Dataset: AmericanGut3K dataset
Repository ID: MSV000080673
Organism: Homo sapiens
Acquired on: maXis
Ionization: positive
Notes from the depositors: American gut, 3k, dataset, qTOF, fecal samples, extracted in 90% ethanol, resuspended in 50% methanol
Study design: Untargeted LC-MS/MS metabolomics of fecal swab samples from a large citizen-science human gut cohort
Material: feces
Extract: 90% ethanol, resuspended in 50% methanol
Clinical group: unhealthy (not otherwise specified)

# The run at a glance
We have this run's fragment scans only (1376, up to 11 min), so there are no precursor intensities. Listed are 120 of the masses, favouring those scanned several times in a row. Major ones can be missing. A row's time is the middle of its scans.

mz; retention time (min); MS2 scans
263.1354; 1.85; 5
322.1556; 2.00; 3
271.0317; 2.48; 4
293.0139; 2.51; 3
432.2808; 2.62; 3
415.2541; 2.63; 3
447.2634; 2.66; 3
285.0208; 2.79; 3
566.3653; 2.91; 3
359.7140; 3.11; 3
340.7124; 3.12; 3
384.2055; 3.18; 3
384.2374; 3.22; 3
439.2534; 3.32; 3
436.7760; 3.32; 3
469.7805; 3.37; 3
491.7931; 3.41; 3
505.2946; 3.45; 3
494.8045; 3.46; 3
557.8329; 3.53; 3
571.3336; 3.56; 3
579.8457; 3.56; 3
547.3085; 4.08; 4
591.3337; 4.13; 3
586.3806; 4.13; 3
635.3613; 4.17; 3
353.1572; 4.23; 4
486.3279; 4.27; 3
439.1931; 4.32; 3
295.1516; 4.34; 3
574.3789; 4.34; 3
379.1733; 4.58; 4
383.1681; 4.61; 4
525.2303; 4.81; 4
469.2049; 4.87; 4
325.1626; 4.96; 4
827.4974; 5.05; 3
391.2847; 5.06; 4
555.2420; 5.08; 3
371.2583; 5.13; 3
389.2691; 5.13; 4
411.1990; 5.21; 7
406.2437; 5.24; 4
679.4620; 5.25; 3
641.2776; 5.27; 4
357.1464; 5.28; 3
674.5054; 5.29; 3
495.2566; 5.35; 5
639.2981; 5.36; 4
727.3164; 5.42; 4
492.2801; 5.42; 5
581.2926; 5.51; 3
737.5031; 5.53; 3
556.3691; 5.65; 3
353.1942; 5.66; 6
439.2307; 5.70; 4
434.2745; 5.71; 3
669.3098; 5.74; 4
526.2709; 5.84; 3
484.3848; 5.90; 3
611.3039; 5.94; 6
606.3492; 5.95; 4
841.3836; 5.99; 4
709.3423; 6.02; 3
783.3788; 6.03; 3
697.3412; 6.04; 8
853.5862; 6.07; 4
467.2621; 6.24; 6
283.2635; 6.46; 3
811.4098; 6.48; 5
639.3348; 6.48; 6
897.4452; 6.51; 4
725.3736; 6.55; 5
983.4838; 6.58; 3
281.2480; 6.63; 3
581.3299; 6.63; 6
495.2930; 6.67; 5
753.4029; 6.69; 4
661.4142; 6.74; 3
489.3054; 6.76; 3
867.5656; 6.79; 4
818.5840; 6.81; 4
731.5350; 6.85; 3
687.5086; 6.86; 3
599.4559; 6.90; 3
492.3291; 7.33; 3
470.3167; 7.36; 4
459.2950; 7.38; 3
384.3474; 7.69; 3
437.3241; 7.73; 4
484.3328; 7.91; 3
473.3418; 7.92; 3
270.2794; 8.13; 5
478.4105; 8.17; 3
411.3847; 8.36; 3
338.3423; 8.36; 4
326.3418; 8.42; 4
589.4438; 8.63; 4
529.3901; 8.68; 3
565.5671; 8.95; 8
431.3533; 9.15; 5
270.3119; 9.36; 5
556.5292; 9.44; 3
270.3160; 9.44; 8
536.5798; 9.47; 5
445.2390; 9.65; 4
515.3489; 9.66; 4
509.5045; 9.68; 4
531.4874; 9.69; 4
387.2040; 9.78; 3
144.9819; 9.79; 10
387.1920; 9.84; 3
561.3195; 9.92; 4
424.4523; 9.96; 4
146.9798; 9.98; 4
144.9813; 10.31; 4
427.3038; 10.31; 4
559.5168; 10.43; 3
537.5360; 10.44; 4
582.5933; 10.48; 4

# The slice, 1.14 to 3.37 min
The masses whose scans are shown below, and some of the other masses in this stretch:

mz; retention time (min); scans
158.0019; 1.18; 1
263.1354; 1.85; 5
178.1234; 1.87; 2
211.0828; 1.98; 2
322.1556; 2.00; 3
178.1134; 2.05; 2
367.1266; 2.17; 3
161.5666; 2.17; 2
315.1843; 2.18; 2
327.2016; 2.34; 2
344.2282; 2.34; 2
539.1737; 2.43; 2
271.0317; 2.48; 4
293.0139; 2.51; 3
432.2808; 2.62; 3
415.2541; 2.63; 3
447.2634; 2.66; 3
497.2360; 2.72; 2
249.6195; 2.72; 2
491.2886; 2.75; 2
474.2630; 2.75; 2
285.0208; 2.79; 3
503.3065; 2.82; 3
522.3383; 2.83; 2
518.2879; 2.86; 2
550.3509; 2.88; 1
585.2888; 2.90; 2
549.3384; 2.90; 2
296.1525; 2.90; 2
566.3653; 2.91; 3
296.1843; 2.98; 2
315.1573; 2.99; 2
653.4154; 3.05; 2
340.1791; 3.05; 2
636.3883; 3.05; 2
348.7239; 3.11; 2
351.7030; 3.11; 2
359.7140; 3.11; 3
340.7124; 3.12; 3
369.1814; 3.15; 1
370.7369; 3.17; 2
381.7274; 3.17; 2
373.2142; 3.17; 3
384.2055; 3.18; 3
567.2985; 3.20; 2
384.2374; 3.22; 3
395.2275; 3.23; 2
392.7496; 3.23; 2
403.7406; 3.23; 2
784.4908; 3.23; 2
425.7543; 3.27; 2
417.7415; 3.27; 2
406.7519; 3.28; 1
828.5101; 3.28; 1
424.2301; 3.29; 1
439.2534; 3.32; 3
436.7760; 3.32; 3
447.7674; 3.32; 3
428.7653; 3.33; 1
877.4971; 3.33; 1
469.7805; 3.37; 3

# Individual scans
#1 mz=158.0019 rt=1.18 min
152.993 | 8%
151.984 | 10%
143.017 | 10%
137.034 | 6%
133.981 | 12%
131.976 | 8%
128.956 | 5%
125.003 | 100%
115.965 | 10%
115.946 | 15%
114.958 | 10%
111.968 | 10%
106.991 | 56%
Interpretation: Reads as inorganic or metal-containing ion. This scan alone may not settle the call. (p = 0.64)

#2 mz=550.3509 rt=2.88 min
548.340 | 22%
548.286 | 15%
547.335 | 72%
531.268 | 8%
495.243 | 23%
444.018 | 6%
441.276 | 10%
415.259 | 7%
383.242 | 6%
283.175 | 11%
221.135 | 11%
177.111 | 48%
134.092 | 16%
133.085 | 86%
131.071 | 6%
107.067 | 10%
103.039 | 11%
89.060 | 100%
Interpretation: Fragments with one fitting formula: 103.039 C4H7O3+, 89.060 C4H9O2+. Commonly read as 89.060 (polyethylene glycol unit), though other structures fit. Formula: undetermined. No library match.

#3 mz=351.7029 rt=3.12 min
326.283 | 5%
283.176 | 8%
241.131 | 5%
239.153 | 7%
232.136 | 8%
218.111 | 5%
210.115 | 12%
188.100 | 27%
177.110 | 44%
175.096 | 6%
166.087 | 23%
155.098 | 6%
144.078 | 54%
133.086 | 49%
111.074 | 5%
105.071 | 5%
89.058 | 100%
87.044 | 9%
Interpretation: Fragments with one fitting formula: 133.086 C6H13O3+, 87.044 C4H7O2+. Commonly read as 133.086 (polyethylene glycol unit), though other structures fit. Formula: undetermined. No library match.

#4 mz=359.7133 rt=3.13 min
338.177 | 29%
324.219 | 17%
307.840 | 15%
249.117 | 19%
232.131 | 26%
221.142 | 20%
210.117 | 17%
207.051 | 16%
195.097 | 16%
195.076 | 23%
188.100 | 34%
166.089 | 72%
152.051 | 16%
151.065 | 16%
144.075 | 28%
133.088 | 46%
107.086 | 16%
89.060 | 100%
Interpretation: Fragments with one fitting formula: 107.086 C8H11+, 89.060 C4H9O2+. Commonly read as 89.060 (polyethylene glycol unit), though other structures fit. Formula: undetermined. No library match.

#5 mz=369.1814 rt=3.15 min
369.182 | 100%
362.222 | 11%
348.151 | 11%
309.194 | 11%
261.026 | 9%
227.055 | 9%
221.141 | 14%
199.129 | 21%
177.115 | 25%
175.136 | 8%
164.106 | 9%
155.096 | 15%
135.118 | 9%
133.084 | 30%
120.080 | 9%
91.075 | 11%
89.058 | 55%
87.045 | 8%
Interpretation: Ion formula C21H25N2O4+; adduct and structure open. This scan alone may not settle the call.

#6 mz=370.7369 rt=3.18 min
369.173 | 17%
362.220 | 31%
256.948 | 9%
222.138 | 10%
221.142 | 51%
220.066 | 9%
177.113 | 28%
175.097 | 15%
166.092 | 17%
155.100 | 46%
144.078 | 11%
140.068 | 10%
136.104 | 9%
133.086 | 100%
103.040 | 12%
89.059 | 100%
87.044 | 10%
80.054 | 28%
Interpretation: Fragments with one fitting formula: 133.086 C6H13O3+, 89.059 C4H9O2+, 87.044 C4H7O2+. Commonly read as 133.086 (polyethylene glycol unit), 89.059 (polyethylene glycol unit), though other structures fit. Formula: undetermined. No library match.

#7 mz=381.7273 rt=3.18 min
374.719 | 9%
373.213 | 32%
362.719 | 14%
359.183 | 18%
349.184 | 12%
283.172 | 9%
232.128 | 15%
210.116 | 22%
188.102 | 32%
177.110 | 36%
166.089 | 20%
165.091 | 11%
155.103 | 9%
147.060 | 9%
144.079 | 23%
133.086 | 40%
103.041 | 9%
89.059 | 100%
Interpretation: Fragments with one fitting formula: 165.091 C10H13O2+, 89.059 C4H9O2+. Commonly read as 89.059 (polyethylene glycol unit), though other structures fit. Formula: undetermined. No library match.

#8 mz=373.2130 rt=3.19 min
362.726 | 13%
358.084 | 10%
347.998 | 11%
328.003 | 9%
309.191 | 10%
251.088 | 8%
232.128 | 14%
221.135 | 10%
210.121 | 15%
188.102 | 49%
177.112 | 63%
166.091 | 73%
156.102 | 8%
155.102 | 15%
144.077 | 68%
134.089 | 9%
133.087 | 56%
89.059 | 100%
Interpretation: Likely magnesium adduct ion: MgC11H33N4O8+. (p = 0.58)

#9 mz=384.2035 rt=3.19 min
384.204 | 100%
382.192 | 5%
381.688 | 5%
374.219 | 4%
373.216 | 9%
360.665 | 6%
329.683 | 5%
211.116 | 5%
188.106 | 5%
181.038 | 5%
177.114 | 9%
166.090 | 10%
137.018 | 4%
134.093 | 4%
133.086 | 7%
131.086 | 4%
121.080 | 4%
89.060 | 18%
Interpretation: Fragments with one fitting formula: 133.086 C6H13O3+, 131.086 C10H11+, 89.060 C4H9O2+. Commonly read as 133.086 (polyethylene glycol unit), 89.060 (polyethylene glycol unit), though other structures fit. Formula: undetermined. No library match.

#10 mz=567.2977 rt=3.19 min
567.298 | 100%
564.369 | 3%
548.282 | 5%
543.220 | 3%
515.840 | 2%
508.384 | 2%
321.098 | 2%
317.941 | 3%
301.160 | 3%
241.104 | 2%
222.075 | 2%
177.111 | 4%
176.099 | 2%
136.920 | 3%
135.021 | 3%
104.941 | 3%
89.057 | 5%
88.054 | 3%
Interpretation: Tentative composition C24H48NaO13+. Another ion of the same compound would help confirm this.

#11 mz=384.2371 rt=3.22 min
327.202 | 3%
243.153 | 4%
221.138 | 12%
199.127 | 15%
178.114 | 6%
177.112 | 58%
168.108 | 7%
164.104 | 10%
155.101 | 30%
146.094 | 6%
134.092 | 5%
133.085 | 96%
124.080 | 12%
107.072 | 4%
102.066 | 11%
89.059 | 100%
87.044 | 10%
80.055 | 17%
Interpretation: Tentative composition C20H34NO6+. This scan alone may not settle the call. (p = 0.87).
Fragment ions:
- 87.044: C4H7O2+
- 89.059: C4H9O2+
- 133.085: C6H13O3+
- 177.112: C8H17O4+
- 221.138: C10H21O5+

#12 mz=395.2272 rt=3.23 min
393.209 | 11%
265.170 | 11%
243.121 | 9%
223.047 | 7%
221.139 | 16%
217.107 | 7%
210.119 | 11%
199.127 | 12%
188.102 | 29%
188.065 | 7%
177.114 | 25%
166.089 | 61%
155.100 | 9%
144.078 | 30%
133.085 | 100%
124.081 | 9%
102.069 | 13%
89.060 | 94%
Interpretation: Fragments with one fitting formula: 89.060 C4H9O2+. Commonly read as 89.060 (polyethylene glycol unit), though other structures fit. Formula: undetermined. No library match.

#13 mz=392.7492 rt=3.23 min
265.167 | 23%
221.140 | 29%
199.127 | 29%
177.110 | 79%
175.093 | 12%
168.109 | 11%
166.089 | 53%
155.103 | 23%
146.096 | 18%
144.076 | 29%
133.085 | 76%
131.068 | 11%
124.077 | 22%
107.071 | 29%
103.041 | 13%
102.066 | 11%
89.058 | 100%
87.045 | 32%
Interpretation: Fragments with one fitting formula: 146.096 C10H12N+, 144.076 C5H10N3O2+, 107.071 C4H11O3+. Formula: undetermined. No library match.

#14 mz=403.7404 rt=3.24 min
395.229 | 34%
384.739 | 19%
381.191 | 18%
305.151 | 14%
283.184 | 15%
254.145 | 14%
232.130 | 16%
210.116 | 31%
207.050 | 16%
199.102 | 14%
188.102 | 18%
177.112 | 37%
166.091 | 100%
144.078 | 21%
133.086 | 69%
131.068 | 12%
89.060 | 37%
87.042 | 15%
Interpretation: Fragments with one fitting formula: 133.086 C6H13O3+, 89.060 C4H9O2+. Commonly read as 133.086 (polyethylene glycol unit), 89.060 (polyethylene glycol unit), though other structures fit. Formula: undetermined. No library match.

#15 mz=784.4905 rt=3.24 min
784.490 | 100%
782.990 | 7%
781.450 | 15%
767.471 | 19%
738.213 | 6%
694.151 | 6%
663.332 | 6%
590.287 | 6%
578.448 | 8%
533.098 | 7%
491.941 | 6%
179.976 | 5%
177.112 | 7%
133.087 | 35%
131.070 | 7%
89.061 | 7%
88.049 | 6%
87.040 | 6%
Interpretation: Tentative composition C34H74NO18+. This scan alone may not settle the call.

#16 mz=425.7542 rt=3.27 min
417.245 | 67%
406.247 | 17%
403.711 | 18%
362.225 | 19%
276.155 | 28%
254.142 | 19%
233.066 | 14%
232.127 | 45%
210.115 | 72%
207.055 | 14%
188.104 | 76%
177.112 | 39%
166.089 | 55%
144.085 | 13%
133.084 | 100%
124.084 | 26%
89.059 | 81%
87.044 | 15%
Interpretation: Fragments with one fitting formula: 89.059 C4H9O2+, 87.044 C4H7O2+. Commonly read as 89.059 (polyethylene glycol unit), though other structures fit. Formula: undetermined. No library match.

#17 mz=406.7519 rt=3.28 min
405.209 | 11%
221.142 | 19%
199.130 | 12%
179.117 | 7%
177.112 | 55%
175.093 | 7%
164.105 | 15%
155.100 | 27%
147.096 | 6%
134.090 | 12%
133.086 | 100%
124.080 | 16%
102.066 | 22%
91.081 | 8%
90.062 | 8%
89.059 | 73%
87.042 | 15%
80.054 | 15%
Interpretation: Fragments with one fitting formula: 133.086 C6H13O3+, 102.066 C3H8N3O+, 89.059 C4H9O2+. Commonly read as 133.086 (polyethylene glycol unit), 89.059 (polyethylene glycol unit), though other structures fit. Formula: undetermined. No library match.

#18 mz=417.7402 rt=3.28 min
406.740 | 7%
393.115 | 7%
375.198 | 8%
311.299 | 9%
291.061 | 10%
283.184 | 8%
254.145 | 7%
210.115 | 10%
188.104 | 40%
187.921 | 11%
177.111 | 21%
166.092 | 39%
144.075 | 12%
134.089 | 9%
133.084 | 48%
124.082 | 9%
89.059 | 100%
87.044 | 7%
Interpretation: Fragments with one fitting formula: 89.059 C4H9O2+, 87.044 C4H7O2+. Commonly read as 89.059 (polyethylene glycol unit), though other structures fit. Formula: undetermined. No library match.

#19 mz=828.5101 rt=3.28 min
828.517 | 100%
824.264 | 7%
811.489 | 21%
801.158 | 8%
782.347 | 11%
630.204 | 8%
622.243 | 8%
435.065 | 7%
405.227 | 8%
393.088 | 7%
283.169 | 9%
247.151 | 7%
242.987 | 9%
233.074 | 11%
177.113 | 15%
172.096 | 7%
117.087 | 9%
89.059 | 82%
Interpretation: Tentatively OCCOCCOCCOCCOCCOCCOCCOCCOCCOCCOCCOCCOCCOCCOCCOCCOCCOCCO (C36H74O19, [M+NH4]+). This scan alone may not settle the call. (p = 0.65).
Chance of each structure for C36H74O19 [M+NH4]+:
- OCCOCCOCCOCCOCCOCCOCCOCCOCCOCCOCCOCCOCCOCCOCCOCCOCCOCCO: 65%
- other: 35%
Fragment ions:
- 89.059: C4H9O2+
- 172.096: C8H14NO3+
- 283.169: C19H23O2+
- 405.227: C23H33O6+
- 811.489: C36H75O19+ (NH3 lost)
- 828.517: precursor

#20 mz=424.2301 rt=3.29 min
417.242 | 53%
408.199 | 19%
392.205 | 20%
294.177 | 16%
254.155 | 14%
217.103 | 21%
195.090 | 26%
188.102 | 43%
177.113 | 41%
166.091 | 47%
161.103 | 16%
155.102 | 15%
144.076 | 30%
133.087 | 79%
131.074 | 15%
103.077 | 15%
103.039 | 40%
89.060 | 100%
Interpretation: Likely magnesium adduct ion: MgC16H37N4O5Cl+. (p = 0.66)

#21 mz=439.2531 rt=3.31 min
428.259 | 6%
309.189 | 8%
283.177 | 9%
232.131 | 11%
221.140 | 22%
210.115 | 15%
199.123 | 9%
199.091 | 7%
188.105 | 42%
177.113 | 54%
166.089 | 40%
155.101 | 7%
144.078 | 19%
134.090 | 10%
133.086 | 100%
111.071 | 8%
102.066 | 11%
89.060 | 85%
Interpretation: Fragments with one fitting formula: 133.086 C6H13O3+, 102.066 C3H8N3O+, 89.060 C4H9O2+. Commonly read as 133.086 (polyethylene glycol unit), 89.060 (polyethylene glycol unit), though other structures fit. Formula: undetermined. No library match.

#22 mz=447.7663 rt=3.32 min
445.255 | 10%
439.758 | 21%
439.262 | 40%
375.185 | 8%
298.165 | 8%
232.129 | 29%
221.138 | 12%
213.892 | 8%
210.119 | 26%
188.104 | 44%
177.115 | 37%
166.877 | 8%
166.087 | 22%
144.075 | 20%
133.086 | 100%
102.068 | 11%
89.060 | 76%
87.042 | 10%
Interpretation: Fragments with one fitting formula: 166.087 C9H12NO2+, 133.086 C6H13O3+, 89.060 C4H9O2+. Commonly read as 133.086 (polyethylene glycol unit), 89.060 (polyethylene glycol unit), though other structures fit. Formula: undetermined. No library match.

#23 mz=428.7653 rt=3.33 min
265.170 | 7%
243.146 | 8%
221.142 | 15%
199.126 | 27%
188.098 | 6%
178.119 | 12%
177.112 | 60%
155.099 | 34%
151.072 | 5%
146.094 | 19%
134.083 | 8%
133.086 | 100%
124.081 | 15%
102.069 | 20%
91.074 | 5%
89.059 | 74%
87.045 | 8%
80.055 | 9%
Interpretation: Fragments with one fitting formula: 89.059 C4H9O2+, 87.045 C4H7O2+. Commonly read as 89.059 (polyethylene glycol unit), though other structures fit. Formula: undetermined. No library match.

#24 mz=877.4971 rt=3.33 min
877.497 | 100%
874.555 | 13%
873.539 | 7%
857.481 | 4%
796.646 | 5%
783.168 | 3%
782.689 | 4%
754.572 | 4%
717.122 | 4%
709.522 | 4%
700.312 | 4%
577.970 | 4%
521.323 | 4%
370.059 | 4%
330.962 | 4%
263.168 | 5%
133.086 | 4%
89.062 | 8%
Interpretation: Tentative composition C38H78NaO20+. Another ion of the same compound would help confirm this.

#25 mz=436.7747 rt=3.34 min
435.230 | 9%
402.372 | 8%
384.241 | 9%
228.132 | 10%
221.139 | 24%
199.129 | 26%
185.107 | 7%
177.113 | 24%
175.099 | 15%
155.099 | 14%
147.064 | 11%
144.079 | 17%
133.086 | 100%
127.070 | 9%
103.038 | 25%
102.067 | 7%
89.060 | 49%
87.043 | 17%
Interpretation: Fragments with one fitting formula: 133.086 C6H13O3+, 103.038 C4H7O3+, 89.060 C4H9O2+. Commonly read as 133.086 (polyethylene glycol unit), 89.060 (polyethylene glycol unit), though other structures fit. Formula: undetermined. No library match.

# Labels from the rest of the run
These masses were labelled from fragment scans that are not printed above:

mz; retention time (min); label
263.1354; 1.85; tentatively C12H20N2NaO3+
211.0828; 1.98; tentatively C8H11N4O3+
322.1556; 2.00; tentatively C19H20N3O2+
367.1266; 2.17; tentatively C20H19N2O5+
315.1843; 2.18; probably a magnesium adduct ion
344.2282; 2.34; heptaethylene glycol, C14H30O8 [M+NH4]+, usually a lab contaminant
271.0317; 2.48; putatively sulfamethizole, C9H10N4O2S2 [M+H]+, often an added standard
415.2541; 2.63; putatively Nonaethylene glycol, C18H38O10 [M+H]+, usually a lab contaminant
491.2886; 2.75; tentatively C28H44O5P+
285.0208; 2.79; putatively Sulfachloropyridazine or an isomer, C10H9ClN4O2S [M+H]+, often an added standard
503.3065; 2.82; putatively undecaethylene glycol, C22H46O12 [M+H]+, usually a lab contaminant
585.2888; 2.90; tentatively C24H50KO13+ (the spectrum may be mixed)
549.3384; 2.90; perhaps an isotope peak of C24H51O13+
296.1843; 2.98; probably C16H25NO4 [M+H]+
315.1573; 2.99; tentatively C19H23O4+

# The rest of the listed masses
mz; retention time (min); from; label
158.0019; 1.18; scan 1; probably an inorganic or metal-containing ion
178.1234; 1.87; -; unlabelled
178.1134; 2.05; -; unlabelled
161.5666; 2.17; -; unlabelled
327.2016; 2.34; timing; probably [M+H]+ of the molecule that gives 344.2282 (heptaethylene glycol), usually a lab contaminant
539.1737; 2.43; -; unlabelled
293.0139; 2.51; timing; probably [M+Na]+ of the molecule that gives 271.0317 (putatively sulfamethizole), often an added standard
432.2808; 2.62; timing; probably [M+NH4]+ of the molecule that gives 415.2541 (putatively Nonaethylene glycol), usually a lab contaminant
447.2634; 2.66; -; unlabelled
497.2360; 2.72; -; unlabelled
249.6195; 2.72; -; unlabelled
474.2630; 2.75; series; probably a PEG-type polymer or detergent, one of a series with steps of C2H4O
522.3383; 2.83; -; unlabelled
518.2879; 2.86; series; probably a PEG-type polymer or detergent, one of a series with steps of C2H4O
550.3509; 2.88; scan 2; unlabelled
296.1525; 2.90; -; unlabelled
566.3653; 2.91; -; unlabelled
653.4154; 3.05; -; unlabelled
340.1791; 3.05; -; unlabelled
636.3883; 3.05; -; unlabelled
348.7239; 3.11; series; probably a PEG-type polymer or detergent, one of a series with steps of C2H4O
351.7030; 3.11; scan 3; unlabelled
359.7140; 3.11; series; probably a PEG-type polymer or detergent, one of a series with steps of C2H4O
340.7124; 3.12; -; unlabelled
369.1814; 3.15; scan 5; probably C21H25N2O4+
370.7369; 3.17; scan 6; unlabelled
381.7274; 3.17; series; probably a PEG-type polymer or detergent, one of a series with steps of C2H4O
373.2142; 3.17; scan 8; probably a magnesium adduct ion
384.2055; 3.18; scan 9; unlabelled
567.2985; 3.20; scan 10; tentatively C24H48NaO13+
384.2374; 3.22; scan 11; tentatively C20H34NO6+
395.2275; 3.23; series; probably a PEG-type polymer or detergent, one of a series with steps of C2H4O
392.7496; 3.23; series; probably a PEG-type polymer or detergent, one of a series with steps of C2H4O
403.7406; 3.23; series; probably a PEG-type polymer or detergent, one of a series with steps of C2H4O
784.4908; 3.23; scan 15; tentatively C34H74NO18+
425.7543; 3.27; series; probably a PEG-type polymer or detergent, one of a series with steps of C2H4O
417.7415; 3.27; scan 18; unlabelled
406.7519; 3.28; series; probably a PEG-type polymer or detergent, one of a series with steps of C2H4O
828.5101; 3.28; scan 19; tentatively OCCOCCOCCOCCOCCOCCOCCOCCOCCOCCOCCOCCOCCOCCOCCOCCOCCOCCO, C36H74O19 [M+NH4]+, usually a lab contaminant
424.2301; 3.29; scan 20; probably a magnesium adduct ion
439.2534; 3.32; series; probably a PEG-type polymer or detergent, one of a series with steps of C2H4O
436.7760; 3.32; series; probably a PEG-type polymer or detergent, one of a series with steps of C2H4O
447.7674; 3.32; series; probably a PEG-type polymer or detergent, one of a series with steps of C2H4O
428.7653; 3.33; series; probably a PEG-type polymer or detergent, one of a series with steps of C2H4O
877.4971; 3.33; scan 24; tentatively C38H78NaO20+
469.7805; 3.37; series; probably a PEG-type polymer or detergent, one of a series with steps of C2H4O

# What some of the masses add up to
- At 2.34 min, 2 masses probably come from one molecule, heptaethylene glycol (C14H30O8), usually a lab contaminant: 344.2282 [M+NH4]+ and 327.2016 [M+H]+.
- At 2.48 min, 2 masses probably come from one molecule, putatively sulfamethizole (C9H10N4O2S2), often an added standard: 271.0317 [M+H]+ and 293.0139 [M+Na]+.
- At 2.63 min, 2 masses probably come from one molecule, putatively Nonaethylene glycol (C18H38O10), usually a lab contaminant: 415.2541 [M+H]+ and 432.2808 [M+NH4]+.